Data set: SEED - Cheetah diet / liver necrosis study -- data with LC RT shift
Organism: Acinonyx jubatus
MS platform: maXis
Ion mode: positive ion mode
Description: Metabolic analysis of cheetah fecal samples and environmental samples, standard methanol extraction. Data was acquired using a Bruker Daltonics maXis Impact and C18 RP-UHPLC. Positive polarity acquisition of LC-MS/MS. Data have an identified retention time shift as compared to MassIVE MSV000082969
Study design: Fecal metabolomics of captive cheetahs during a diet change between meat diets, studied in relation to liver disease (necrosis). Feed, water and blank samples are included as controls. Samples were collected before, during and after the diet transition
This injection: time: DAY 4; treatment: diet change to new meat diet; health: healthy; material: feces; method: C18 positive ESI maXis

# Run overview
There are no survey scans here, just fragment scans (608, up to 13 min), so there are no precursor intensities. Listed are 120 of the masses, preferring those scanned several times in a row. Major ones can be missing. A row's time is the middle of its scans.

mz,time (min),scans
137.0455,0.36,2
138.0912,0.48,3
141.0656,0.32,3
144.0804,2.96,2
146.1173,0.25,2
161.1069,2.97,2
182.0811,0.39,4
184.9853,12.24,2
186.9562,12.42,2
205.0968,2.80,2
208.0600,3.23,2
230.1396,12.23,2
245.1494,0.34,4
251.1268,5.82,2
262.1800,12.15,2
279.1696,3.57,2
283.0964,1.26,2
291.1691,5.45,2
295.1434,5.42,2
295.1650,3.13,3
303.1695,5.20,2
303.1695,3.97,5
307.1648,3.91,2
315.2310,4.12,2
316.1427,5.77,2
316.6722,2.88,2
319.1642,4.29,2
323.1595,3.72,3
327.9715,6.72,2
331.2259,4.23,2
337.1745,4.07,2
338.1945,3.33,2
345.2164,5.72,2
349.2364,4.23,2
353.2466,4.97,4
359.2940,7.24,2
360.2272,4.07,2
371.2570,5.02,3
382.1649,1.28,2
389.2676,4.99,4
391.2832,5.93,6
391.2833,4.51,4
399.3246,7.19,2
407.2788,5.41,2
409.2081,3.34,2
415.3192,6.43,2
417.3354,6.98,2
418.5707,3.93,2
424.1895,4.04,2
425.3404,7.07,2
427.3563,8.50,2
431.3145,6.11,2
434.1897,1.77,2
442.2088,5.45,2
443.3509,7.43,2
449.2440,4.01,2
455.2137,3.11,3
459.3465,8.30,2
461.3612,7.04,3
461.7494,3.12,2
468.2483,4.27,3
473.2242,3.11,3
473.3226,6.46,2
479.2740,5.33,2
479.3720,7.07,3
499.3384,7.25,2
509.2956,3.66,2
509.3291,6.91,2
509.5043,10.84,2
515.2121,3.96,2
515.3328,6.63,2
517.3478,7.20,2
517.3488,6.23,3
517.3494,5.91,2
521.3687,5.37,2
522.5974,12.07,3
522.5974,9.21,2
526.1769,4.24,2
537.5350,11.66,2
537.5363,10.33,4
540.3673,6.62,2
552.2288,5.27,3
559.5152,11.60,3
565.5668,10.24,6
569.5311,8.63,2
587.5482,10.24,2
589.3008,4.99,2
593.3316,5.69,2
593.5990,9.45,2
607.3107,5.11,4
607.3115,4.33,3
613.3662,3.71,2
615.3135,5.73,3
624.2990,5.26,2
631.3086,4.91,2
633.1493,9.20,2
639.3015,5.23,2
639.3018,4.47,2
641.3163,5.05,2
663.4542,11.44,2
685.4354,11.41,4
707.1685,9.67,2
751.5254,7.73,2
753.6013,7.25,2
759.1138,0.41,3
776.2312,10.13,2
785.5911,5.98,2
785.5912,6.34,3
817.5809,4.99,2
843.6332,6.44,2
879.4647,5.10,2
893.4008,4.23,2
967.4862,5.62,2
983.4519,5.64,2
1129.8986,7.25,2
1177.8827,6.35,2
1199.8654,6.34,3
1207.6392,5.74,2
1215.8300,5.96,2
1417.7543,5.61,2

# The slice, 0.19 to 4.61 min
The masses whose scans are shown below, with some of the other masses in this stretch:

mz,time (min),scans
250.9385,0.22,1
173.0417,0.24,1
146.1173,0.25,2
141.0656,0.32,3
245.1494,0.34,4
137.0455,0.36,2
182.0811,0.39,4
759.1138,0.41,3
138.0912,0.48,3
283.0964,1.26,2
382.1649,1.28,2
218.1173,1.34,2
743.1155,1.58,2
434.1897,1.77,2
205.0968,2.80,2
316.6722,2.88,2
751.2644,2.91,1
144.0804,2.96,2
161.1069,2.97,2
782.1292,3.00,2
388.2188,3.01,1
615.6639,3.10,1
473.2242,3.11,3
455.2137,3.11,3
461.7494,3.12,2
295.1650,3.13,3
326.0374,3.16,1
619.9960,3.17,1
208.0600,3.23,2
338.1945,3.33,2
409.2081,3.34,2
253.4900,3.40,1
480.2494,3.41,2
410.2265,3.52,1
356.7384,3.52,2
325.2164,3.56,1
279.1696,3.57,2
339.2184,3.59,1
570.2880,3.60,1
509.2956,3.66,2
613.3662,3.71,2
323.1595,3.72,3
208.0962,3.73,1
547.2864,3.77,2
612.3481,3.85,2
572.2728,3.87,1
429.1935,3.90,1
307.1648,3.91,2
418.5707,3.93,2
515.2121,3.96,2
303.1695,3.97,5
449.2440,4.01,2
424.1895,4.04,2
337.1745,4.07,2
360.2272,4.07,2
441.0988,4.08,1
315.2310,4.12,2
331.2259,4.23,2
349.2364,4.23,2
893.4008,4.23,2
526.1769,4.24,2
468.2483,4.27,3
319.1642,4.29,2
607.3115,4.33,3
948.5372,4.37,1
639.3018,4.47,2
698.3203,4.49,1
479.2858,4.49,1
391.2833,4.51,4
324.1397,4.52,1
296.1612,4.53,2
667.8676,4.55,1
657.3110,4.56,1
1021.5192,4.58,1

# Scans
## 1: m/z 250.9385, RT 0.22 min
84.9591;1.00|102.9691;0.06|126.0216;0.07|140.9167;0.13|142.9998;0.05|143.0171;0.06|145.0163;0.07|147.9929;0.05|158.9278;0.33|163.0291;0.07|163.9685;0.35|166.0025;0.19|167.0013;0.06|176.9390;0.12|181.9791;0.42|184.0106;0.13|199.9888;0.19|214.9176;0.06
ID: Likely inorganic or metal-containing ion. Confidence 0.80.

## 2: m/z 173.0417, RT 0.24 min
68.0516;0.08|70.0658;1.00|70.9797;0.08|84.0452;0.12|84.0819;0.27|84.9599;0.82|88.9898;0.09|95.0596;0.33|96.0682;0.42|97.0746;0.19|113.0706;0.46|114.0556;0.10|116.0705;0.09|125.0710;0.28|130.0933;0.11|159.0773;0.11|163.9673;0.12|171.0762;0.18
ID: No confident match or formula.

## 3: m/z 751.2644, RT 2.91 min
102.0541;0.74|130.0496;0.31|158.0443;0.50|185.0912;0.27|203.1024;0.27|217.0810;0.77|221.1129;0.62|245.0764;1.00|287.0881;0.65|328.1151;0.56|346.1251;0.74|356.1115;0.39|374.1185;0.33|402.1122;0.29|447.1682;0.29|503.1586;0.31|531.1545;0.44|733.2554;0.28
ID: Losses from the precursor: H2O to 733.2554. By mass alone: 158.0443 C6H8NO4+, 130.0496 C5H8NO3+, 102.0541 C4H8NO2+.

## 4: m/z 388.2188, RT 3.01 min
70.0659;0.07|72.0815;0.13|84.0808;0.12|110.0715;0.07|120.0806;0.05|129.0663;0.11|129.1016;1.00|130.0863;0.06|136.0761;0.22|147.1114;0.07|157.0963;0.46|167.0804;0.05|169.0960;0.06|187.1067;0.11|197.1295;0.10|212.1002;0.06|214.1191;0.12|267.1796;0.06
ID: By mass alone: 130.0863 C6H12NO2+, 129.1016 C6H13N2O+, 120.0806 C8H10N+, 84.0808 C5H10N+.

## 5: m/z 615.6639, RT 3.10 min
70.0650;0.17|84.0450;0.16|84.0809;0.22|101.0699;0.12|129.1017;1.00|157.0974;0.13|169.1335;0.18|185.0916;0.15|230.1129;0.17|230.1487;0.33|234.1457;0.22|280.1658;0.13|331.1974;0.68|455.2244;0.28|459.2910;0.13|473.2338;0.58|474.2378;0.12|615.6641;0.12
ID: By mass alone: 169.1335 C9H17N2O+, 129.1017 C6H13N2O+, 101.0699 C4H9N2O+, 84.0809 C5H10N+, 70.0650 C4H8N+.

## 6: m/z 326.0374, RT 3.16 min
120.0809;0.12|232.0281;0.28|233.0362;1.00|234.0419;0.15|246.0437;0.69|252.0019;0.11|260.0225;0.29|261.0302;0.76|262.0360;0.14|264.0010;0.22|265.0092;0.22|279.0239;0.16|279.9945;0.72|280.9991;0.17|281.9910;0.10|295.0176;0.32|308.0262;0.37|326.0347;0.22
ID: [M+H]+ of C11H11N5O3S2, probably Urothion, CSc1c(C(O)CO)sc2nc3nc(N)[nH]c(=O)c3nc12. Confidence 0.78.
Peak formulas, by exact mass:
120.0809: C8H10N+
232.0281: C9H6N5OS+ (C2H6O2S lost)
246.0437: C10H8N5OS+ (CH4O2S lost)
252.0019: C10H8N2O2S2+•
260.0225: C10H6N5O2S+
261.0302: C10H7N5O2S+•
279.0239: C10H9N5OS2+•
279.9945: C9H6N5O2S2+ (C2H6O lost)
295.0176: C10H9N5O2S2+•
308.0262: C11H10N5O2S2+ (H2O lost)
326.0347: precursor
Chance of each structure for C11H11N5O3S2 [M+H]+:
Urothion, CSc1c(C(O)CO)sc2nc3nc(N)[nH]c(=O)c3nc12 (0.78)
not listed (0.22)

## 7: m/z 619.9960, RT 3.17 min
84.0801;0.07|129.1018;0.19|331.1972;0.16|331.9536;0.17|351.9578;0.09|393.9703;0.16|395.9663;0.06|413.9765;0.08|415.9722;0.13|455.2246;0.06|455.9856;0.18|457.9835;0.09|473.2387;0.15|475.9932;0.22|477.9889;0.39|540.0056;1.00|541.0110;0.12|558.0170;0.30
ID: Likely inorganic or metal-containing ion. Confidence 0.80.

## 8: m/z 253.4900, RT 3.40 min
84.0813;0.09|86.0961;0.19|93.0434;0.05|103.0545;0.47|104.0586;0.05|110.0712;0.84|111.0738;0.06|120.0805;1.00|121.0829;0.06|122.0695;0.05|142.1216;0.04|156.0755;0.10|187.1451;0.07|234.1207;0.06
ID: Unknown.

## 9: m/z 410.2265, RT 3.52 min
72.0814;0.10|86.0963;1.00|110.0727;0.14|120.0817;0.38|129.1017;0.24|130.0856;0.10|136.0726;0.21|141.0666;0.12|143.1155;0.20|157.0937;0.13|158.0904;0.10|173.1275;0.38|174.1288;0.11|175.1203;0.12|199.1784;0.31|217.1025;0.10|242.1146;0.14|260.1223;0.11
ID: By mass alone: 129.1017 C6H13N2O+, 86.0963 C5H12N+.

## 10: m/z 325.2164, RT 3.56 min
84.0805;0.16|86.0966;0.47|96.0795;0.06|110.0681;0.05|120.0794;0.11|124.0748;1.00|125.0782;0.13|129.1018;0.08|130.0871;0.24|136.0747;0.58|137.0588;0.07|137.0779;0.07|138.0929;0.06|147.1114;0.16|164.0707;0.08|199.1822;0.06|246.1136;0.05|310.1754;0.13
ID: By mass alone: 86.0966 C5H12N+, 84.0805 C5H10N+.

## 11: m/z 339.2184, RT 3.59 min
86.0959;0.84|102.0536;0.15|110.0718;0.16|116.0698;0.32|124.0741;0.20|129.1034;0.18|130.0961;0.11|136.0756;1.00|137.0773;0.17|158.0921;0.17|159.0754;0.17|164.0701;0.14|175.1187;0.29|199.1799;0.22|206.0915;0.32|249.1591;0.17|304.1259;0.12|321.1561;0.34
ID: By mass alone: 136.0756 C8H10NO+, 116.0698 C5H10NO2+, 86.0959 C5H12N+.

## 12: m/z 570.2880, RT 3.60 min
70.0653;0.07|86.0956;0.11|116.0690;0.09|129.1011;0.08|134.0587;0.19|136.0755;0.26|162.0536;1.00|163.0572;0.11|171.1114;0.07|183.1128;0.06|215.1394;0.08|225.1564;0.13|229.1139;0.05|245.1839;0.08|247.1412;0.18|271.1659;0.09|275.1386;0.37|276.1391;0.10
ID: Best ion formula, uncertain: C27H41N5NaO7+. This ion alone may not settle the call. Confidence 0.58.
Peak formulas, by exact mass:
70.0653: C4H8N+
86.0956: C5H12N+
129.1011: C6H13N2O+
134.0587: C8H8NO+
136.0755: C8H10NO+
162.0536: C9H8NO2+
171.1114: C8H15N2O2+
215.1394: C13H20NaO+
225.1564: C10H22N2NaO2+
229.1139: C5H17N4O6+
247.1412: C12H20N2NaO2+
271.1659: C16H24NaO2+

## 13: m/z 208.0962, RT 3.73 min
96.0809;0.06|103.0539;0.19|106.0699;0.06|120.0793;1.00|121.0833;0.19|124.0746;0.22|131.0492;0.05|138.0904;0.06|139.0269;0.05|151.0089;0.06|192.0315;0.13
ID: Composition C11H14NO3+; not identified further. This scan alone may not settle the call.

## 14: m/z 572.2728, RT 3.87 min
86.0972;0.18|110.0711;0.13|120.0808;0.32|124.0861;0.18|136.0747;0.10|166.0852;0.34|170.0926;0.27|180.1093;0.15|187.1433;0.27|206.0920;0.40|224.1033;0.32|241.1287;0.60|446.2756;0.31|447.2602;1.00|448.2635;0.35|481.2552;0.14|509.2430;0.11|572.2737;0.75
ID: By mass alone: 124.0861 C6H10N3+, 120.0808 C8H10N+, 110.0711 C5H8N3+.

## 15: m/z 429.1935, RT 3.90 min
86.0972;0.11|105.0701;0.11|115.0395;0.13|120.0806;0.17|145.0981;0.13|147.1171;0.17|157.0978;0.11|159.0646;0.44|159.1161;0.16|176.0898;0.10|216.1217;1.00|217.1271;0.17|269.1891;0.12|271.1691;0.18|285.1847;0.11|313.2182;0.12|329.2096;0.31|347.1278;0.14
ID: By mass alone: 159.1161 C12H15+, 147.1171 C11H15+, 120.0806 C8H10N+, 105.0701 C8H9+.

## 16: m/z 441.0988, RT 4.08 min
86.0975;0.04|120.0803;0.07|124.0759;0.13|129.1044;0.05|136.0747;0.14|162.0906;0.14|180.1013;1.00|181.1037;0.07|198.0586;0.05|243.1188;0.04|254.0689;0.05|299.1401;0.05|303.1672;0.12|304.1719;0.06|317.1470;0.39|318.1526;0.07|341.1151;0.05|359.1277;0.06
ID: Candidate ion formulas, none certain: C15H25N2O9S2+, score 0.22. By mass alone: 124.0759 C7H10NO+, 120.0803 C8H10N+.

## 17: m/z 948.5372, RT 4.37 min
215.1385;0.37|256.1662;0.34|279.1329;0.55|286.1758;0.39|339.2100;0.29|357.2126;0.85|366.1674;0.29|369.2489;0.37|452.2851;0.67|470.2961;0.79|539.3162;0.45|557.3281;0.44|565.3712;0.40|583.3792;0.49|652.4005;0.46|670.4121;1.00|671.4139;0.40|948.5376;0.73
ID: Unknown.

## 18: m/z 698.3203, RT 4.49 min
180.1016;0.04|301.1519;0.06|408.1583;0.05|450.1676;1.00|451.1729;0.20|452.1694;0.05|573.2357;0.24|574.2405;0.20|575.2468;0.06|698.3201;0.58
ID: Likely formula C35H47N5O8S ([M+H]+, ion C35H48N5O8S+). Confidence 0.74.
Peak formulas, by exact mass:
180.1016: C10H14NO2+
301.1519: C9H25N4O5S+
408.1583: C19H26N3O5S+
450.1676: C21H28N3O6S+
452.1694: C25H26NO7+
573.2357: C28H37N4O7S+
574.2405: C33H36NO8+
698.3201: precursor
Chance of each structure for C35H47N5O8S [M+H]+:
C=CC1=C(C)C(Cc2[nH]c(Cc3[nH]c(CC4NC(=O)C(CC)=C4C)c(C)c3CCC(=O)O)c(CCC(=O)NCCS(=O)(=O)O)c2C)NC1=O (in silico) (0.15)
not listed (0.85)

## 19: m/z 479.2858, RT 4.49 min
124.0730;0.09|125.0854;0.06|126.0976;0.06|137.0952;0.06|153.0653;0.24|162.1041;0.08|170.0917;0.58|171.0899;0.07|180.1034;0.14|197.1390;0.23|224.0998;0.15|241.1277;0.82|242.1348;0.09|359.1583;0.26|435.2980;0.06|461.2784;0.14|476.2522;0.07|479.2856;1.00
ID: Best ion formula, uncertain: C24H39N4O6+. Confidence 0.67.
Peak formulas, by exact mass:
124.0730: C5H8N4+•
137.0952: C9H13O+
153.0653: C7H9N2O2+
170.0917: C7H12N3O2+
197.1390: C9H17N4O+
241.1277: C10H17N4O3+
242.1348: C7H20N3O6+
479.2856: precursor

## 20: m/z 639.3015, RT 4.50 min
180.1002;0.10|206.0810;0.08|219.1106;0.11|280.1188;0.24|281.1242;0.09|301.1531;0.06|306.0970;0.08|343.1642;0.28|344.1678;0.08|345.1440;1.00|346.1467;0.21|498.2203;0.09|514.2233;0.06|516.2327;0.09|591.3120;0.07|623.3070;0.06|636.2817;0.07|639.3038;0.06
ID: Likely formula C33H42N4O9 ([M+H]+, ion C33H43N4O9+). This scan alone may not settle the call. Confidence 0.72.
Peak formulas, by exact mass:
206.0810: C11H12NO3+
280.1188: C17H16N2O2+•
301.1531: C17H21N2O3+
306.0970: C15H16NO6+
343.1642: C19H23N2O4+
345.1440: C18H21N2O5+
498.2203: C26H32N3O7+
516.2327: C26H34N3O8+
639.3038: precursor

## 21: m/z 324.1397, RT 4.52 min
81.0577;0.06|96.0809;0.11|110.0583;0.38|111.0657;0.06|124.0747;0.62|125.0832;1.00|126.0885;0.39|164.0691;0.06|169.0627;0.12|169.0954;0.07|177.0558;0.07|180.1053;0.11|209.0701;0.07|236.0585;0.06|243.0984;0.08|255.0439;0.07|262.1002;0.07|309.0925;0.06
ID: By mass alone: 111.0657 C4H7N4+, 96.0809 C6H10N+.

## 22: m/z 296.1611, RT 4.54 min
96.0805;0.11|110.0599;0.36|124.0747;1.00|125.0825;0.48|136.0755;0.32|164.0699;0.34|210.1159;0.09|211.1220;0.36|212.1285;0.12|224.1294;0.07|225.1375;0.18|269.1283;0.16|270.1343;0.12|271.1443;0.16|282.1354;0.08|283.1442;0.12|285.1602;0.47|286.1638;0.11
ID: By mass alone: 136.0755 C8H10NO+, 110.0599 C6H8NO+, 96.0805 C6H10N+.

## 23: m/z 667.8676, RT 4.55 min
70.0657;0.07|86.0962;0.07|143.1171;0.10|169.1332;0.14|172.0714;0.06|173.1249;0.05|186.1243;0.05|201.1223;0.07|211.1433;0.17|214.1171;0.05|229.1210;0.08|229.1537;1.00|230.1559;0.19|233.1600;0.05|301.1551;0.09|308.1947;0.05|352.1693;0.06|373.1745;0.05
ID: By mass alone: 169.1332 C9H17N2O+, 86.0962 C5H12N+.

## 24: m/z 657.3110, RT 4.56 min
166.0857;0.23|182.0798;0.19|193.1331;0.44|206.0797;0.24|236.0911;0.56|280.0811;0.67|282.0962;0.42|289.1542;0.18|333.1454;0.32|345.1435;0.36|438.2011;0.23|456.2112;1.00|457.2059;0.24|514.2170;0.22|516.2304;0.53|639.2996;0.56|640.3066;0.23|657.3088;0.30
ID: Best ion formula, uncertain: C33H45N4O10+. This ion alone may not settle the call. Confidence 0.61.
Peak formulas, by exact mass:
166.0857: C9H12NO2+
182.0798: C9H12NO3+
193.1331: C11H17N2O+
206.0797: C11H12NO3+
236.0911: C12H14NO4+
280.0811: C13H14NO6+
282.0962: C13H16NO6+
289.1542: C16H21N2O3+
333.1454: C20H19N3O2+•
345.1435: C18H21N2O5+
438.2011: C24H28N3O5+
456.2112: C24H30N3O6+
514.2170: C26H32N3O8+
516.2304: C26H34N3O8+
639.2996: C33H43N4O9+ (H2O lost)
640.3066: C33H44N4O9+•
657.3088: precursor

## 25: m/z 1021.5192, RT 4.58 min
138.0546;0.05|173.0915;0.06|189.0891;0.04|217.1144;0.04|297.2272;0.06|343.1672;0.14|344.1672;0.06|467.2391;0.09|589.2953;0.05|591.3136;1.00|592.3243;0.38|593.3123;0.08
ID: By mass alone: 173.0915 C7H13N2O3+, 138.0546 C7H8NO2+.

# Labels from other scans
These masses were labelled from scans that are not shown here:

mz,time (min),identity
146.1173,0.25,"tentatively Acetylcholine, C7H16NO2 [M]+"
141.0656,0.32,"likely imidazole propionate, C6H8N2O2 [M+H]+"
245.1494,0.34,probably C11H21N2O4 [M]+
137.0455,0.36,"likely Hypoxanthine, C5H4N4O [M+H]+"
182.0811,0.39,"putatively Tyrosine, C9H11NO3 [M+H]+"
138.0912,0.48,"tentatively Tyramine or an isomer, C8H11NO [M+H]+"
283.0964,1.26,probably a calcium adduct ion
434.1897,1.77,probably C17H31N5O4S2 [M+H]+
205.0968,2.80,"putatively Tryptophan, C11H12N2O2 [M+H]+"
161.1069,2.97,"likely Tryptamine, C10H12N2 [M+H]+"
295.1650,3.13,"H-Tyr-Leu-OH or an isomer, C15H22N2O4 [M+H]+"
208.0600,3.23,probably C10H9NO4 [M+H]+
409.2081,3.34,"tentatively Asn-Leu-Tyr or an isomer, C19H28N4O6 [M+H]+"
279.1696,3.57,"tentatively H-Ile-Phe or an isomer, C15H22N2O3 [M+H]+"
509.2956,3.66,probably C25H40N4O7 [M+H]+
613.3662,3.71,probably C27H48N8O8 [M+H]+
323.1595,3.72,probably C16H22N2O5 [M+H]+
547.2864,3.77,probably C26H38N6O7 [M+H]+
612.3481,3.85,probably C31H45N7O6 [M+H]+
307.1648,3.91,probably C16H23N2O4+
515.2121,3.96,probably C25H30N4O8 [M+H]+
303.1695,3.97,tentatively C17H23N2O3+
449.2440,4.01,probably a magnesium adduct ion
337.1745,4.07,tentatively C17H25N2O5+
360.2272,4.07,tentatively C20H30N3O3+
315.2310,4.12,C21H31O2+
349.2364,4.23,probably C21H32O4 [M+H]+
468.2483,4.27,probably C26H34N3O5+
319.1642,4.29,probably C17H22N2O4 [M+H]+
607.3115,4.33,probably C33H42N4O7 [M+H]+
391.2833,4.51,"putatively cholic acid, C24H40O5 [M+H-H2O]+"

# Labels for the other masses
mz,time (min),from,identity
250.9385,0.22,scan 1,probably an inorganic or metal-containing ion
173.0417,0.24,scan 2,unlabelled
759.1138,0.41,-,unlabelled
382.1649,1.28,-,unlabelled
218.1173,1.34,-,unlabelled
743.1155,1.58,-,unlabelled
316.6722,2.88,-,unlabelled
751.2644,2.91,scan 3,unlabelled
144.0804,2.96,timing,probably [M+H-NH3]+ of the molecule that gives 161.1069 (likely Tryptamine)
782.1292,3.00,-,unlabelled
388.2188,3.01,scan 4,unlabelled
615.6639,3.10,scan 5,unlabelled
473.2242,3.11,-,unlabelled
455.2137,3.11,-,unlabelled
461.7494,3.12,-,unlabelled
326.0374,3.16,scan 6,"likely Urothion, C11H11N5O3S2 [M+H]+"
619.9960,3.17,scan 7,probably an inorganic or metal-containing ion
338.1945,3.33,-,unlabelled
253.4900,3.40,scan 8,unlabelled
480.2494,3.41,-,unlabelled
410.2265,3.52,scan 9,unlabelled
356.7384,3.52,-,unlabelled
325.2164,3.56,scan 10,unlabelled
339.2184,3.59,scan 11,unlabelled
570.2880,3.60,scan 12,tentatively C27H41N5NaO7+
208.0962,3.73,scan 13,probably C11H14NO3+
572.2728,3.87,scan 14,unlabelled
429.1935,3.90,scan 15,unlabelled
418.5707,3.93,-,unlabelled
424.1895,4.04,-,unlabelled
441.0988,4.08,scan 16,unlabelled
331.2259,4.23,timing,probably [M+H-H2O]+ of the molecule that gives 349.2364 (C21H32O4)
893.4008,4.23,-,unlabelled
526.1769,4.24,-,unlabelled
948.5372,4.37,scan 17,unlabelled
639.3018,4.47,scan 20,probably C33H42N4O9 [M+H]+
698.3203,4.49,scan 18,probably C35H47N5O8S [M+H]+
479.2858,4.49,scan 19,tentatively C24H39N4O6+
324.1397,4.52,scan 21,unlabelled
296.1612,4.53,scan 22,unlabelled
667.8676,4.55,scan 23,unlabelled
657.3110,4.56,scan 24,tentatively C33H45N4O10+
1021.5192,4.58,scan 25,unlabelled

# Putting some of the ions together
- At 2.97 min, 2 masses probably come from one molecule, likely Tryptamine (C10H12N2): 161.1069 [M+H]+ and 144.0804 [M+H-NH3]+.
- At 4.23 min, 2 masses probably come from one molecule, C21H32O4: 349.2364 [M+H]+ and 331.2259 [M+H-H2O]+.